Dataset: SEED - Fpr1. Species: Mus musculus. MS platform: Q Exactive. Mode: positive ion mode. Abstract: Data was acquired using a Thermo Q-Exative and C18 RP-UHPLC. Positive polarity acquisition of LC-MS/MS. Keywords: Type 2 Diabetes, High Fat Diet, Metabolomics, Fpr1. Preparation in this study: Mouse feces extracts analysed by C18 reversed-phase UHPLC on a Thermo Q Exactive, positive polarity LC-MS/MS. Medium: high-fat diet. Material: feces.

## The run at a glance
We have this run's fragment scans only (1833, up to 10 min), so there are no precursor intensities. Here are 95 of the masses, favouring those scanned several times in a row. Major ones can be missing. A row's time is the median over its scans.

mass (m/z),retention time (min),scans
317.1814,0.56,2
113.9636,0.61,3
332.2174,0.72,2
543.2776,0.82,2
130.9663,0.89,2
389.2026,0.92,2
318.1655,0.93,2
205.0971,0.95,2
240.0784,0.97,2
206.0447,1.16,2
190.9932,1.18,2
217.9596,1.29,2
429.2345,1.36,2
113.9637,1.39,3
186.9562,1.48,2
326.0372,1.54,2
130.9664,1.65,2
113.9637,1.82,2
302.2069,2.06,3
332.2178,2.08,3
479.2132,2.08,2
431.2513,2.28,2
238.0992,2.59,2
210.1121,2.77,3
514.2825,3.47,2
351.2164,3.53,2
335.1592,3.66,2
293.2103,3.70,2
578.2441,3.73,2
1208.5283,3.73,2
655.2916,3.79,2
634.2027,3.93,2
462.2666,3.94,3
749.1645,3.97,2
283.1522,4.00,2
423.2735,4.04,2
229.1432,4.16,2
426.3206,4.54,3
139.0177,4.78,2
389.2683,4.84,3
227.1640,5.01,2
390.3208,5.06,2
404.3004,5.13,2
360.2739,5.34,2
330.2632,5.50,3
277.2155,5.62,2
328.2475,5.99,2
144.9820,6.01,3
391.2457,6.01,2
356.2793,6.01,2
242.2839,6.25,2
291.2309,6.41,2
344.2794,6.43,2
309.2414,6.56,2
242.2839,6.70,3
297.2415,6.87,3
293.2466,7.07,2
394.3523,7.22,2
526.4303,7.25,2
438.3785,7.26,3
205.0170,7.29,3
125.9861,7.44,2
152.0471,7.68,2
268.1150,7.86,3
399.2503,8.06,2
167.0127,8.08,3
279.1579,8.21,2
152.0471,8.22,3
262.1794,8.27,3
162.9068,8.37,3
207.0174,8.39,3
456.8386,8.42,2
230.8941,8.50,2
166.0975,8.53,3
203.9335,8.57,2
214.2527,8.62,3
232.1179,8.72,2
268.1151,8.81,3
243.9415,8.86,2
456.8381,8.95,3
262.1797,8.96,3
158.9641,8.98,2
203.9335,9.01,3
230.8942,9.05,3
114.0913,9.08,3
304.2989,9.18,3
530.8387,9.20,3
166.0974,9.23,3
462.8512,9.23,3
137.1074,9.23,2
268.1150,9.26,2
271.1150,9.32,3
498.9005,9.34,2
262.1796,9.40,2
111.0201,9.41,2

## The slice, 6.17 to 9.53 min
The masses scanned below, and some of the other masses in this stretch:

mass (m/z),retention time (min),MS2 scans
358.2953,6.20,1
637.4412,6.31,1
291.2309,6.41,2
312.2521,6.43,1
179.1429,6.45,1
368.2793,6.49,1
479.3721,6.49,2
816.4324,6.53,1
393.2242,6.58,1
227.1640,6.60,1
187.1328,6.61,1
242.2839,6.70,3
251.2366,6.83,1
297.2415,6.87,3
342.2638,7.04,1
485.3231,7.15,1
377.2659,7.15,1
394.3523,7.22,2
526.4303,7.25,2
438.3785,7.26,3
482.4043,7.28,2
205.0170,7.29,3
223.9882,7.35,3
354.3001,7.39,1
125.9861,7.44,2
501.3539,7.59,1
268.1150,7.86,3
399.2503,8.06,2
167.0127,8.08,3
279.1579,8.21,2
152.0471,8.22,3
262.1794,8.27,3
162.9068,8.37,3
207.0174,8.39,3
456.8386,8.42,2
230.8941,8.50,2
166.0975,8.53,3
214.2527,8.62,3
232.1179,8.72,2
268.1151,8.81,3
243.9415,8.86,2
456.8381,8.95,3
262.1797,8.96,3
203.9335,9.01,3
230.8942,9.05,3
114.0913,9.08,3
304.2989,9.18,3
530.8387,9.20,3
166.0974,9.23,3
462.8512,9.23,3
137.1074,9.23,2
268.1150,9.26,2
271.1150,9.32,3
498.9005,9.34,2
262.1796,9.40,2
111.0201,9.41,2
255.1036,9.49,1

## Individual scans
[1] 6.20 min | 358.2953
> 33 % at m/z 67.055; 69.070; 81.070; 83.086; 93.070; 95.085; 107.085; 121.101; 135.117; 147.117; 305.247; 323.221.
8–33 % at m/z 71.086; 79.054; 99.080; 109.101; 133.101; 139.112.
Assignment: Likely formula C20H36O4 ([M+NH4]+, ion C20H40NO4+).
Fragment ions: m/z 67.055 C5H7+; m/z 69.070 C5H9+; m/z 71.086 C5H11+; m/z 79.054 C6H7+; m/z 81.070 C6H9+; m/z 83.086 C6H11+; m/z 93.070 C7H9+; m/z 95.085 C7H11+; m/z 99.080 C6H11O+; m/z 107.085 C8H11+; m/z 109.101 C8H13+; m/z 121.101 C9H13+; m/z 133.101 C10H13+; m/z 135.117 C10H15+; m/z 139.112 C9H15O+; m/z 147.117 C11H15+; m/z 305.247 C20H33O2+ (2 H2O + NH3 lost)

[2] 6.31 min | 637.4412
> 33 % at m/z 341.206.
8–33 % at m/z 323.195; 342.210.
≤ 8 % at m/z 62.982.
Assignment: Tentative formulas, best first: C35H61N2O8+ 0.12.

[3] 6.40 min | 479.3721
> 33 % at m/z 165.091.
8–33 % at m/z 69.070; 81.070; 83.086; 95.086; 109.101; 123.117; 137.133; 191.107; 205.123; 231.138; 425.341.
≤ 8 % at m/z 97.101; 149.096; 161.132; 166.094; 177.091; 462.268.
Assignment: Composition C29H51O5+; not identified further. Likely class: Prenol lipids.
Fragment ions: m/z 69.070 C5H9+; m/z 81.070 C6H9+; m/z 83.086 C6H11+; m/z 95.086 C7H11+; m/z 109.101 C8H13+; m/z 123.117 C9H15+; m/z 137.133 C10H17+; m/z 149.096 C10H13O+; m/z 165.091 C10H13O2+; m/z 177.091 C11H13O2+; m/z 191.107 C12H15O2+; m/z 205.123 C13H17O2+; m/z 231.138 C15H19O2+; m/z 425.341 C29H45O2+ (3 H2O lost)

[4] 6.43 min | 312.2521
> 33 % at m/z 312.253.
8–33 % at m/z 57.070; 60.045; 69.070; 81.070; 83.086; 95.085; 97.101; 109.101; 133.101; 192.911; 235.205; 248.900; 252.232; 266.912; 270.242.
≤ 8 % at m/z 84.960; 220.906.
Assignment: Composition C18H34NO3+; not identified further.
Fragment ions: m/z 57.070 C4H9+; m/z 60.045 C2H6NO+; m/z 69.070 C5H9+; m/z 81.070 C6H9+; m/z 83.086 C6H11+; m/z 95.085 C7H11+; m/z 97.101 C7H13+; m/z 109.101 C8H13+; m/z 133.101 C10H13+; m/z 235.205 C16H27O+ (C2H7NO2 lost); m/z 252.232 C16H30NO+ (C2H4O2 lost); m/z 270.242 C16H32NO2+ (C2H2O lost); m/z 312.253 C18H34NO3+ (precursor)

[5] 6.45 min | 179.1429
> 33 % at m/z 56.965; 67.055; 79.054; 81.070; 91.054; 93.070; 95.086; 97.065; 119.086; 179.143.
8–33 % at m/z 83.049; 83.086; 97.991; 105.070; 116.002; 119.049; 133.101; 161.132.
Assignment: Composition C12H19O+; not identified further. May be an in-source fragment.
Fragment ions: m/z 67.055 C5H7+; m/z 79.054 C6H7+; m/z 81.070 C6H9+ (C6H10O lost); m/z 83.049 C5H7O+ (C7H12 lost); m/z 83.086 C6H11+ (C6H8O lost); m/z 91.054 C7H7+ (C5H12O lost); m/z 93.070 C7H9+ (C5H10O lost); m/z 95.086 C7H11+ (C5H8O lost); m/z 97.065 C6H9O+ (C6H10 lost); m/z 105.070 C8H9+ (C4H10O lost); m/z 119.086 C9H11+ (C3H8O lost); m/z 133.101 C10H13+ (C2H6O lost); m/z 161.132 C12H17+ (H2O lost); m/z 179.143 C12H19O+ (precursor)

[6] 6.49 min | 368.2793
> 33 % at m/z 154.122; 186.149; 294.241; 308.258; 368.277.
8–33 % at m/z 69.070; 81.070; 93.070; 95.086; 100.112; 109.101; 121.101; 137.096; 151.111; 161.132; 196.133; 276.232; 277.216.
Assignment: Composition C21H38NO4+; not identified further.
Fragment ions: m/z 69.070 C5H9+; m/z 81.070 C6H9+; m/z 93.070 C7H9+; m/z 95.086 C7H11+; m/z 100.112 C6H14N+; m/z 109.101 C8H13+; m/z 121.101 C9H13+; m/z 137.096 C9H13O+; m/z 151.111 C10H15O+; m/z 154.122 C9H16NO+; m/z 161.132 C12H17+; m/z 186.149 C10H20NO2+; m/z 196.133 C11H18NO2+; m/z 276.232 C18H30NO+ (C3H8O3 lost); m/z 277.216 C18H29O2+ (C3H9NO2 lost); m/z 308.258 C19H34NO2+ (C2H4O2 lost); m/z 368.277 C21H38NO4+ (precursor)

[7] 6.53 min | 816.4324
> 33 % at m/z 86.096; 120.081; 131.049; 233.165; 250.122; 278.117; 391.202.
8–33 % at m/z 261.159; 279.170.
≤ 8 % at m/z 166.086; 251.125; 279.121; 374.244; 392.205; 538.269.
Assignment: Likely formula C48H57N5O7 ([M+H]+, ion C48H58N5O7+). Likely class: Carboxylic acids and derivatives.
Ranked candidates for C48H57N5O7 [M+H]+: CC(C)CC(NC(=O)C(Cc1ccccc1)NC(=O)C(CC(C)C)NC(=O)C(Cc1ccccc1)NC(=O)C=Cc1ccccc1)C(=O)NC(Cc1ccccc1)C(=O)O (in silico), p=0.18; none of these, p=0.82
Fragment ions: m/z 86.096 C5H12N+; m/z 120.081 C8H10N+; m/z 131.049 C9H7O+; m/z 166.086 C9H12NO2+; m/z 233.165 C14H21N2O+; m/z 250.122 C17H16NO+; m/z 261.159 C15H21N2O2+; m/z 278.117 C18H16NO2+; m/z 279.170 C15H23N2O3+; m/z 391.202 C24H27N2O3+; m/z 538.269 C33H36N3O4+

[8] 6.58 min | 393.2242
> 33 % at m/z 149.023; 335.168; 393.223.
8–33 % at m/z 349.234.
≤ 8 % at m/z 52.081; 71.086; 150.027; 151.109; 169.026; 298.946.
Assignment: Best ion formula, uncertain: C20H34NaO6+. The call may need more than this one scan.
Fragment ions: m/z 71.086 C5H11+; m/z 149.023 C8H5O3+; m/z 151.109 C8H16NaO+; m/z 349.234 C19H34NaO4+ (CO2 lost); m/z 393.223 C20H34NaO6+ (precursor)

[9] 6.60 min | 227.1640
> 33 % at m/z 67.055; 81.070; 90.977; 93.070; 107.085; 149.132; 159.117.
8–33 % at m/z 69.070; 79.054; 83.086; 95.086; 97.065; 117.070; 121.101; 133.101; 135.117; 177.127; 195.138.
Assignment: Likely formula C13H22O3 ([M+H]+, ion C13H23O3+). Likely class: Fatty Acyls.
Fragment ions: m/z 67.055 C5H7+; m/z 69.070 C5H9+; m/z 79.054 C6H7+; m/z 81.070 C6H9+; m/z 83.086 C6H11+; m/z 93.070 C7H9+; m/z 95.086 C7H11+; m/z 97.065 C6H9O+; m/z 107.085 C8H11+; m/z 117.070 C9H9+; m/z 121.101 C9H13+; m/z 133.101 C10H13+; m/z 135.117 C10H15+ (C3H8O3 lost); m/z 149.132 C11H17+ (C2H6O3 lost); m/z 159.117 C12H15+; m/z 177.127 C12H17O+; m/z 195.138 C12H19O2+ (CH4O lost)

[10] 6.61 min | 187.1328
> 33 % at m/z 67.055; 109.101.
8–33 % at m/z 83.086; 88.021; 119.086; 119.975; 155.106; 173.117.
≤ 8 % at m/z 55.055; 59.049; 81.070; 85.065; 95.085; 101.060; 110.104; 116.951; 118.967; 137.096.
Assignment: Likely formula C10H18O3 ([M+H]+, ion C10H19O3+).
Ranked candidates for C10H18O3 [M+H]+: Methyl 9-oxononanoate, COC(=O)CCCCCCCC=O, p=0.26; none of these, p=0.74
Fragment ions: m/z 67.055 C5H7+; m/z 81.070 C6H9+; m/z 83.086 C6H11+; m/z 85.065 C5H9O+; m/z 95.085 C7H11+ (C3H8O3 lost); m/z 101.060 C5H9O2+ (C5H10O lost); m/z 109.101 C8H13+ (C2H6O3 lost); m/z 119.086 C9H11+; m/z 137.096 C9H13O+; m/z 155.106 C9H15O2+ (CH4O lost); m/z 173.117 C9H17O3+ (CH2 lost)

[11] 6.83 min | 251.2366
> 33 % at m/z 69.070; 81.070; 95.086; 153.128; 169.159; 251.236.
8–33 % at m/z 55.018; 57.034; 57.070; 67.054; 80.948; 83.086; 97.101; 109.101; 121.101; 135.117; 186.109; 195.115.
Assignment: Composition C17H31O+; not identified further. Likely class: Organooxygen compounds.
Fragment ions: m/z 55.018 C3H3O+; m/z 57.034 C3H5O+; m/z 57.070 C4H9+; m/z 67.054 C5H7+; m/z 69.070 C5H9+; m/z 81.070 C6H9+; m/z 83.086 C6H11+; m/z 95.086 C7H11+; m/z 97.101 C7H13+; m/z 109.101 C8H13+; m/z 121.101 C9H13+; m/z 135.117 C10H15+; m/z 153.128 C10H17O+ (C7H14 lost); m/z 169.159 C11H21O+ (C6H10 lost); m/z 251.236 C17H31O+ (precursor)

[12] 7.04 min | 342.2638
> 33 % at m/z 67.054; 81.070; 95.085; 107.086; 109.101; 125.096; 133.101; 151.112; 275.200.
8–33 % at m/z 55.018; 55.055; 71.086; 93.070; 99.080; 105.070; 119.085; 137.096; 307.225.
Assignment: Composition C19H36NO4+; not identified further.
Fragment ions: m/z 55.018 C3H3O+; m/z 55.055 C4H7+; m/z 67.054 C5H7+; m/z 71.086 C5H11+; m/z 81.070 C6H9+; m/z 93.070 C7H9+; m/z 95.085 C7H11+; m/z 99.080 C6H11O+; m/z 105.070 C8H9+; m/z 107.086 C8H11+; m/z 109.101 C8H13+; m/z 119.085 C9H11+; m/z 125.096 C8H13O+; m/z 133.101 C10H13+; m/z 137.096 C9H13O+; m/z 151.112 C10H15O+; m/z 275.200 C18H27O2+; m/z 307.225 C19H31O3+ (H2O + NH3 lost)

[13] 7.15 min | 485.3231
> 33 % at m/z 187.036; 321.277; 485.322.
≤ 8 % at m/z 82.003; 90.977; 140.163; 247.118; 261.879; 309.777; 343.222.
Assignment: Composition C28H46NaO5+; not identified further. This ion alone may not settle the call.
Fragment ions: m/z 187.036 C9H8NaO3+; m/z 321.277 C19H38NaO2+; m/z 485.322 C28H46NaO5+ (precursor)

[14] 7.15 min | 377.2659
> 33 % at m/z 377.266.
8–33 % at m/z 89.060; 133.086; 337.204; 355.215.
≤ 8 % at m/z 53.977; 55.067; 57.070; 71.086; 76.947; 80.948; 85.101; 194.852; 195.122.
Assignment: By mass alone: 133.086 C6H13O3+, 89.060 C4H9O2+, 85.101 C6H13+, 71.086 C5H11+, 57.070 C4H9+. Possible markers: 133.086 (polyethylene glycol unit), 89.060 (polyethylene glycol unit).

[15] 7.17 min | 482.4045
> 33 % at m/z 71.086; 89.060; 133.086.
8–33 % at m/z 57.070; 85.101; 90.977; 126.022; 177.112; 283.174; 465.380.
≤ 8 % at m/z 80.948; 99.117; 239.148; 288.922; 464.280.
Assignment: Likely formula C25H52O7 ([M+NH4]+, ion C25H56NO7+). Likely class: Organooxygen compounds.
Ranked candidates for C25H52O7 [M+NH4]+: CCCCCCCCCCCCCOCCOCCOCCOCCOCCOCCO, p=0.28; CCCCCCCCCCCC(C)OCCOCCOCCOCCOCCOCCO (in silico), p=0.06; none of these, p=0.66
Fragment ions: m/z 57.070 C4H9+; m/z 71.086 C5H11+; m/z 85.101 C6H13+; m/z 283.174 C12H27O7+

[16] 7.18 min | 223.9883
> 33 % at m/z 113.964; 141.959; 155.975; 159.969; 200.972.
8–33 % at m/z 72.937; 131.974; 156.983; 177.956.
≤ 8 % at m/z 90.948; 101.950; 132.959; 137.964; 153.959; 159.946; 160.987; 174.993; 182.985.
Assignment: Likely inorganic or metal-containing ion.

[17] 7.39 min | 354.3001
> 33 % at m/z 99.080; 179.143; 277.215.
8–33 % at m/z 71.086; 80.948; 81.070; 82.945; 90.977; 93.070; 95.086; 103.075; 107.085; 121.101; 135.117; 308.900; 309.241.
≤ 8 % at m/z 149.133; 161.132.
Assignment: Composition C21H40NO3+; not identified further.
Fragment ions: m/z 71.086 C5H11+; m/z 81.070 C6H9+; m/z 93.070 C7H9+; m/z 95.086 C7H11+; m/z 99.080 C6H11O+; m/z 103.075 C5H11O2+; m/z 107.085 C8H11+; m/z 121.101 C9H13+; m/z 135.117 C10H15+; m/z 149.133 C11H17+; m/z 161.132 C12H17+; m/z 179.143 C12H19O+; m/z 277.215 C18H29O2+

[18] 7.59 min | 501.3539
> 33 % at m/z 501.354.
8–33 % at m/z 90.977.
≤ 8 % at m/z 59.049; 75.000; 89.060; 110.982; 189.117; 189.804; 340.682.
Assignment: By mass alone: 89.060 C4H9O2+, 59.049 C3H7O+. Possible markers: 89.060 (polyethylene glycol unit).

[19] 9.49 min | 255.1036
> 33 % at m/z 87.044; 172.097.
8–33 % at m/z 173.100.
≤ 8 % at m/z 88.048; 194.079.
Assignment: By mass alone: 87.044 C4H7O2+.

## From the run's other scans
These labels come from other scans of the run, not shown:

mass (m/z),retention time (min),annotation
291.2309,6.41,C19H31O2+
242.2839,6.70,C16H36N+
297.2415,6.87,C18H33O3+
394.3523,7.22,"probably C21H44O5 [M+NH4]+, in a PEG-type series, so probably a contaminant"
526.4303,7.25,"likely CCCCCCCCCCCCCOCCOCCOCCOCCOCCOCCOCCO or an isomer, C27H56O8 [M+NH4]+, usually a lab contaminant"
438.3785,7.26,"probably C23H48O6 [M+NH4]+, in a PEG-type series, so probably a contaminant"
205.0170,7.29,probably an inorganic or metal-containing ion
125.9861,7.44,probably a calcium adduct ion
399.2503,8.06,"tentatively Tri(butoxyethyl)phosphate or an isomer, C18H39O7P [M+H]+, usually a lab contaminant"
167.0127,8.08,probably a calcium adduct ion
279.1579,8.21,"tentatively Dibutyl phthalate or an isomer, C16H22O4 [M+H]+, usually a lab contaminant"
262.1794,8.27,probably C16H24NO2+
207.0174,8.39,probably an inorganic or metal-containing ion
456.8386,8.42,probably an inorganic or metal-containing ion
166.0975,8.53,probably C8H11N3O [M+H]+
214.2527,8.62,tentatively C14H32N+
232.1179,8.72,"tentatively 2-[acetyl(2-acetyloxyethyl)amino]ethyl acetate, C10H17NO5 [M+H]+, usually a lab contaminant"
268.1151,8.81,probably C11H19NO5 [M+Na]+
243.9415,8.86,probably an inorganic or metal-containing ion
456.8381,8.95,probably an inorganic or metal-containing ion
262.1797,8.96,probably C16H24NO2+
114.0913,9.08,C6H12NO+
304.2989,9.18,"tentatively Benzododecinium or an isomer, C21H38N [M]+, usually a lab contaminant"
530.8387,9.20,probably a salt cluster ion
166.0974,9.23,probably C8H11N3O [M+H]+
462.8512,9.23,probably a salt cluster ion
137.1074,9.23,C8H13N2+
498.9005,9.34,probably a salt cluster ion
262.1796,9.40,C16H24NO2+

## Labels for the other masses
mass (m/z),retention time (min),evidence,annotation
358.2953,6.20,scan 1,probably C20H36O4 [M+NH4]+
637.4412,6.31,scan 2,unknown
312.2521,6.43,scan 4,C18H34NO3+
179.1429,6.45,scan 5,C12H19O+
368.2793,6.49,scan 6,C21H38NO4+
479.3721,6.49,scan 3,C29H51O5+
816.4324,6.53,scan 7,probably C48H57N5O7 [M+H]+
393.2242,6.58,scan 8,tentatively C20H34NaO6+
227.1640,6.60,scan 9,probably C13H22O3 [M+H]+
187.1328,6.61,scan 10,probably C10H18O3 [M+H]+
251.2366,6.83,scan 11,C17H31O+
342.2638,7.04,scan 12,C19H36NO4+
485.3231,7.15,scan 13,probably C28H46NaO5+
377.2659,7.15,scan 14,unknown
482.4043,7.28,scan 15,"probably C25H52O7 [M+NH4]+, in a PEG-type series, so probably a contaminant"
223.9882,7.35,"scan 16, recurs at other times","probably an inorganic or metal-containing ion (perhaps background, or a peak's tail)"
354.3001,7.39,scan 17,C21H40NO3+
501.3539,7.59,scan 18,unknown
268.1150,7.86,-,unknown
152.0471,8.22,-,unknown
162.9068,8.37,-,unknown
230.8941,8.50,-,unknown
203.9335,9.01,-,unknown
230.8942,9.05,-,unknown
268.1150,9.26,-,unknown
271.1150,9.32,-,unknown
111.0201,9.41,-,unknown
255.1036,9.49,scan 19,unknown